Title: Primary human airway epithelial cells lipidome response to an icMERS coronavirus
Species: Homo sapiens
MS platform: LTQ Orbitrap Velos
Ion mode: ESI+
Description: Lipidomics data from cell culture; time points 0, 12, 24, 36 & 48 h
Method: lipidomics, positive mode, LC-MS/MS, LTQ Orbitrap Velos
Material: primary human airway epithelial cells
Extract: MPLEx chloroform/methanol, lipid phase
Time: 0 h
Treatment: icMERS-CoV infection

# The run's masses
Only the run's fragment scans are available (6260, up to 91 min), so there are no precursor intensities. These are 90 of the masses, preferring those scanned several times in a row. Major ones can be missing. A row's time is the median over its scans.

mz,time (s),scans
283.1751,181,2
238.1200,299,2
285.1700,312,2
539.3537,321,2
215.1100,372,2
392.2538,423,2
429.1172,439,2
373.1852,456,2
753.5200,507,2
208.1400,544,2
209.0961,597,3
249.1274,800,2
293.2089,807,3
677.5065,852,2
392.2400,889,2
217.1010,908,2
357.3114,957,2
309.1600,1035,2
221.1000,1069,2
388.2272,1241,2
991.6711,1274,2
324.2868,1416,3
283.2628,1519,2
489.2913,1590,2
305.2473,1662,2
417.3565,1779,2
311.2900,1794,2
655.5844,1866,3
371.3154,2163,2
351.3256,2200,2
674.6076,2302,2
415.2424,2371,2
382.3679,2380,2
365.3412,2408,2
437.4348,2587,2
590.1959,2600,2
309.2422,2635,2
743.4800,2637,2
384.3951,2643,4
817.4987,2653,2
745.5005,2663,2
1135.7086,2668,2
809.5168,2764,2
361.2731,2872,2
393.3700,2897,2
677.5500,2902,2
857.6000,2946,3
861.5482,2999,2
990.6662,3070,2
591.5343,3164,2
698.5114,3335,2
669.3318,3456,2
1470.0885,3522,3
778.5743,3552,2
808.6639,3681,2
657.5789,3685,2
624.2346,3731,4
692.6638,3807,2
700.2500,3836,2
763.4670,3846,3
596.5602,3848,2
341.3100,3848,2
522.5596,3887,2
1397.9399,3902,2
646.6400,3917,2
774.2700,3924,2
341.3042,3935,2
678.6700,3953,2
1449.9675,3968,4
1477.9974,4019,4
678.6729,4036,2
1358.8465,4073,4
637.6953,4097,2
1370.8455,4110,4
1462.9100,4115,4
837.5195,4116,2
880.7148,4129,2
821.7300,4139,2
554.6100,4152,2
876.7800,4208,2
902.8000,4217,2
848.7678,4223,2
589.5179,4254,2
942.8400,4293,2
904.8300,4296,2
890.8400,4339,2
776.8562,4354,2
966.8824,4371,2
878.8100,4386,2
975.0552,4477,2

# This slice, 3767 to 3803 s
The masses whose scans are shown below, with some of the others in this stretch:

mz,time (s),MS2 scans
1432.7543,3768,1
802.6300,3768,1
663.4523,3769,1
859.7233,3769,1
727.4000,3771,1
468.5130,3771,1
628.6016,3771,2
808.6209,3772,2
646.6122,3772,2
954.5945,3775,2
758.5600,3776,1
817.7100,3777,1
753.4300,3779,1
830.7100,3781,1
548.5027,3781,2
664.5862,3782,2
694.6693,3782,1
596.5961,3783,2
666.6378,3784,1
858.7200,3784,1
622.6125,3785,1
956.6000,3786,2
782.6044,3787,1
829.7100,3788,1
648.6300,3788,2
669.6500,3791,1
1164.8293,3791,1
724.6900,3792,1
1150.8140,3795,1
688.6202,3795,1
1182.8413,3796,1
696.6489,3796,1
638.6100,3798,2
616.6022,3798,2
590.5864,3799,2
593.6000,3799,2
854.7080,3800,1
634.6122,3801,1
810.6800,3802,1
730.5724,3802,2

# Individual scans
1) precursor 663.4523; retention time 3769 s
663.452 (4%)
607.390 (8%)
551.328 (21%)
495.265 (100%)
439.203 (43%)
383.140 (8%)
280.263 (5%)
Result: [M+H]+ of Tris(2,4-di-tert-butylphenyl)phosphate (C42H63O4P); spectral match. CC(C)(C)c1ccc(OP(=O)(Oc2ccc(C(C)(C)C)cc2C(C)(C)C)Oc2ccc(C(C)(C)C)cc2C(C)(C)C)c(C(C)(C)C)c1.
Annotated peaks:
  663.452 = precursor
  607.390 = C38H56O4P+ (C4H8 lost)
  551.328 = C34H48O4P+ (C8H16 lost)
  495.265 = C30H40O4P+ (C12H24 lost)
  439.203 = C26H32O4P+
  383.140 = C22H24O4P+

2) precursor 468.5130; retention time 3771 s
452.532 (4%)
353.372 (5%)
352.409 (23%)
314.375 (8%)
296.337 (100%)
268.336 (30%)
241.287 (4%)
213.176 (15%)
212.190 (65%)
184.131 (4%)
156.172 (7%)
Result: Tentative composition C31H66NO+. Much of the strong signal is not assigned to this ion.

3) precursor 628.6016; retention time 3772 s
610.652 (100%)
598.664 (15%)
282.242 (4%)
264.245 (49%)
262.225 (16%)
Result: The ion is C42H78NO2+. This scan alone may not settle the call. Much of the strong signal is not assigned to this ion.

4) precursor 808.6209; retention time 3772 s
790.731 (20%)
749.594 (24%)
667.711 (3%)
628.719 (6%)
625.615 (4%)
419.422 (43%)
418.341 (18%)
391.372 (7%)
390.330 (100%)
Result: Tentative composition C47H87NO7P+.
Annotated peaks:
  625.615 = C40H81O4+ (C7H6NO3P lost)
  419.422 = C29H55O+

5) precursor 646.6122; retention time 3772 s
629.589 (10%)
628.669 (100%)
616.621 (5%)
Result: The ion is C42H80NO3+. This scan alone may not settle the call. Much of the strong signal is not assigned to this ion.

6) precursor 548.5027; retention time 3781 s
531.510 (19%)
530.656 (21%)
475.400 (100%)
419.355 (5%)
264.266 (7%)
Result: Tentative composition C35H66NO3+. This scan alone may not settle the call.

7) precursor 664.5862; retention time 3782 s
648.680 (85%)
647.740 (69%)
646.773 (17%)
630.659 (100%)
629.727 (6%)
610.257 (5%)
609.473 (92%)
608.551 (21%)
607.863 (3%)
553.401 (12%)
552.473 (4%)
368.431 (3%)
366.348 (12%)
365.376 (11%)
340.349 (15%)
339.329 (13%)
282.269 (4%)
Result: Tentative composition C39H79NNaO5+. Another ion of the same compound would help confirm this. Much of the strong signal is not assigned to this ion.

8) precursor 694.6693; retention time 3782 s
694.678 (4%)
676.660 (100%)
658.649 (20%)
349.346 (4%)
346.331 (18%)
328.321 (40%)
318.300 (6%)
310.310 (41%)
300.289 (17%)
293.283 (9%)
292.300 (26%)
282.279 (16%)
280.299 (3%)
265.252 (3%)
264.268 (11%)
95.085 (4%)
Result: Ion C44H88NO4+, likely [M+H]+ of C44H87NO4; structure open.
Annotated peaks:
  694.678 = precursor
  676.660 = C44H86NO3+ (H2O lost)
  658.649 = C44H84NO2+ (2 H2O lost)
  349.346 = C24H45O+
  346.331 = C20H44NO3+
  328.321 = C20H42NO2+
  318.300 = C18H40NO3+
  310.310 = C20H40NO+
  300.289 = C18H38NO2+
  293.283 = C20H37O+
  292.300 = C20H38N+
  282.279 = C18H36NO+
  264.268 = C18H34N+

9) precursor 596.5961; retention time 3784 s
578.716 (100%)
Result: The ion is C38H78NO3+. This scan alone may not settle the call. Much of the strong signal is not assigned to this ion.

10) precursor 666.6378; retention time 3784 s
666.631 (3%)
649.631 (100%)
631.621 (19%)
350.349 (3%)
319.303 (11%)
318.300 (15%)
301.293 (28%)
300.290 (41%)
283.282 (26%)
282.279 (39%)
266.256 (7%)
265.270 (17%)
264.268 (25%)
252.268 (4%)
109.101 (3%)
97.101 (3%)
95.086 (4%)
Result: The ion is C42H84NO4+.

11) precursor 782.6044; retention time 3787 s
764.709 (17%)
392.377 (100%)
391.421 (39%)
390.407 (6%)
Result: Tentative composition C45H85NO7P+. This scan alone may not settle the call. Much of the strong signal is not assigned to this ion.

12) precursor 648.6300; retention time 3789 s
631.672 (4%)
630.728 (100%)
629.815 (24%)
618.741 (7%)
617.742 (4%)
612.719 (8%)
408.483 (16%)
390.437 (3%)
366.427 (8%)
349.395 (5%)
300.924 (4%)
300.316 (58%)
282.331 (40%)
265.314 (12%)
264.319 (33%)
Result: The ion is C42H82NO3+. This scan alone may not settle the call. Much of the strong signal is not assigned to this ion.

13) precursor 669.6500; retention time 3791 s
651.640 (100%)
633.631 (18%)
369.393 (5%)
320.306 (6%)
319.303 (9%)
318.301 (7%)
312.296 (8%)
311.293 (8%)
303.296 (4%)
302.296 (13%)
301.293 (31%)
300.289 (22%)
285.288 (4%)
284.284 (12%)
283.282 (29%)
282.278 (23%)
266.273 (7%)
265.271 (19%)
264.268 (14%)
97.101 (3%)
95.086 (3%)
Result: Ion C41H85N2O4+, likely [M+H]+ of C41H84N2O4; structure open.
Annotated peaks:
  651.640 = C41H83N2O3+ (H2O lost)
  633.631 = C41H81N2O2+ (2 H2O lost)
  318.301 = C18H40NO3+
  311.293 = C20H39O2+
  300.289 = C18H38NO2+
  282.278 = C18H36NO+
  264.268 = C18H34N+
Structure candidates for C41H84N2O4 [M+H]+, most likely first:
  CCCCCCCCCCCCCCC(O)C(O)C(CO)NC(=O)CCCCCCCCCCCCCCCCCCCCCCN (in silico) (0.09)
  CCCCCCCCCCCCCCCCCCCCCCNC(=O)NC(CO)C(O)C(O)CCCCCCCCCCCCCC (in silico) (0.03)
  CCCCCCCCCCCCCCC(O)C(O)C(CO)NC(=O)CCCCCCCCN(CCCCCCC)CCCCCCC (in silico) (0.03)
  not listed (0.85)

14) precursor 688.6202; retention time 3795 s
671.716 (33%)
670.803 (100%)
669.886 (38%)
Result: Tentative composition C42H83NNaO4+. Another ion of the same compound would help confirm this.

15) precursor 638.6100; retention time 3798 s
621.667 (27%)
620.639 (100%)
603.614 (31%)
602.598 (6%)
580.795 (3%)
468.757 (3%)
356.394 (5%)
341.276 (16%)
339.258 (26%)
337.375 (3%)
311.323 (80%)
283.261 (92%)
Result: Tentative composition C40H80NO4+. This scan alone may not settle the call. Much of the strong signal is not assigned to this ion.

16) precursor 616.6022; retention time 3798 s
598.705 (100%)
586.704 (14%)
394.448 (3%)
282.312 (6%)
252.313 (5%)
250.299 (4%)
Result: The ion is C41H78NO2+. This scan alone may not settle the call. Much of the strong signal is not assigned to this ion.

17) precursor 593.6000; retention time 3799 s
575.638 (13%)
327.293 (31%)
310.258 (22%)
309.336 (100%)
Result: The ion is C38H77N2O2+. This scan alone may not settle the call.

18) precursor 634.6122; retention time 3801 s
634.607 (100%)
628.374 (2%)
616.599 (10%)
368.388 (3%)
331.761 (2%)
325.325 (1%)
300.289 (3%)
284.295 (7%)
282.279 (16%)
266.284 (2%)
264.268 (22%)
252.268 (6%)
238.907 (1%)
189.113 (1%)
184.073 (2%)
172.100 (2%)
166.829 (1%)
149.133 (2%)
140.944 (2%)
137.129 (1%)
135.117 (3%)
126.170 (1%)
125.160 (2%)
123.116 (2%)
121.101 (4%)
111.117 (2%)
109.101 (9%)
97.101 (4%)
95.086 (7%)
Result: Lipid: Cer 18:1;O2/23:1 (C41H79NO3, [M+H]+). Double-bond positions are not determined.
Annotated peaks:
  634.607 = precursor
  616.599 = C41H78NO2+ (H2O lost)
  368.388 = C24H50NO+
  300.289 = C18H38NO2+
  284.295 = C18H38NO+
  282.279 = C18H36NO+
  266.284 = C18H36N+
  264.268 = C18H34N+
  252.268 = C17H34N+
  149.133 = C11H17+
  135.117 = C10H15+
  123.116 = C9H15+
  121.101 = C9H13+
  111.117 = C8H15+
  109.101 = C8H13+
  97.101 = C7H13+
  95.086 = C7H11+

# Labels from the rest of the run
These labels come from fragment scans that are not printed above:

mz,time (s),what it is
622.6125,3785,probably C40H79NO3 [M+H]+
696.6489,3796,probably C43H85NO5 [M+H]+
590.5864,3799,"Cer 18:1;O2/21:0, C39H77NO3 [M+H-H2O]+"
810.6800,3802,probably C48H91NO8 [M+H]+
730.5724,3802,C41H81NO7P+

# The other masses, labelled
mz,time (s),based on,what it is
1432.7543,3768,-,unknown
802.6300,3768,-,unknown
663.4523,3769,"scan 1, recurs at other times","putatively Tris(2,4-di-tert-butylphenyl)phosphate, C42H63O4P [M+H]+, usually a lab contaminant (perhaps background, or a peak's tail)"
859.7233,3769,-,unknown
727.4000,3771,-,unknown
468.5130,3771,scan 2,tentatively C31H66NO+ (the spectrum may be mixed)
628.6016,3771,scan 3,probably C42H78NO2+ (the spectrum may be mixed)
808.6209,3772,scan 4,tentatively C47H87NO7P+
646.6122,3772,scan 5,probably C42H80NO3+ (the spectrum may be mixed)
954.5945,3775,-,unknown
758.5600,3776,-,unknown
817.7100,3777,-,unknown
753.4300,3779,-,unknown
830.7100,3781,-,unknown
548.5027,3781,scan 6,tentatively C35H66NO3+
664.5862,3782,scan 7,tentatively C39H79NNaO5+ (the spectrum may be mixed)
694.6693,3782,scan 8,probably C44H87NO4 [M+H]+
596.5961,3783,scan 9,probably C38H78NO3+ (the spectrum may be mixed)
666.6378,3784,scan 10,probably C42H84NO4+
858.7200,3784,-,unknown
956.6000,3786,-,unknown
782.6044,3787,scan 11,tentatively C45H85NO7P+ (the spectrum may be mixed)
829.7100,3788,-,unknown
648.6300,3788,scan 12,probably C42H82NO3+ (the spectrum may be mixed)
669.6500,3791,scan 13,probably C41H84N2O4 [M+H]+
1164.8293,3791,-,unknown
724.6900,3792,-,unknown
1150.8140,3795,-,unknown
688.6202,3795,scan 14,tentatively C42H83NNaO4+
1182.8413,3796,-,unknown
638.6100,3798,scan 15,tentatively C40H80NO4+ (the spectrum may be mixed)
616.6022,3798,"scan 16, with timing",probably [M+H-H2O]+ of the molecule that gives 634.6122 (Cer 18:1;O2/23:1)
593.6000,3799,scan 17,probably C38H77N2O2+
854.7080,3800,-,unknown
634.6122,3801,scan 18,"Cer 18:1;O2/23:1, C41H79NO3 [M+H]+"

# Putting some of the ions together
- At 3801 s, 2 masses probably come from one molecule, Cer 18:1;O2/23:1 (C41H79NO3): 634.6122 [M+H]+ and 616.6022 [M+H-H2O]+.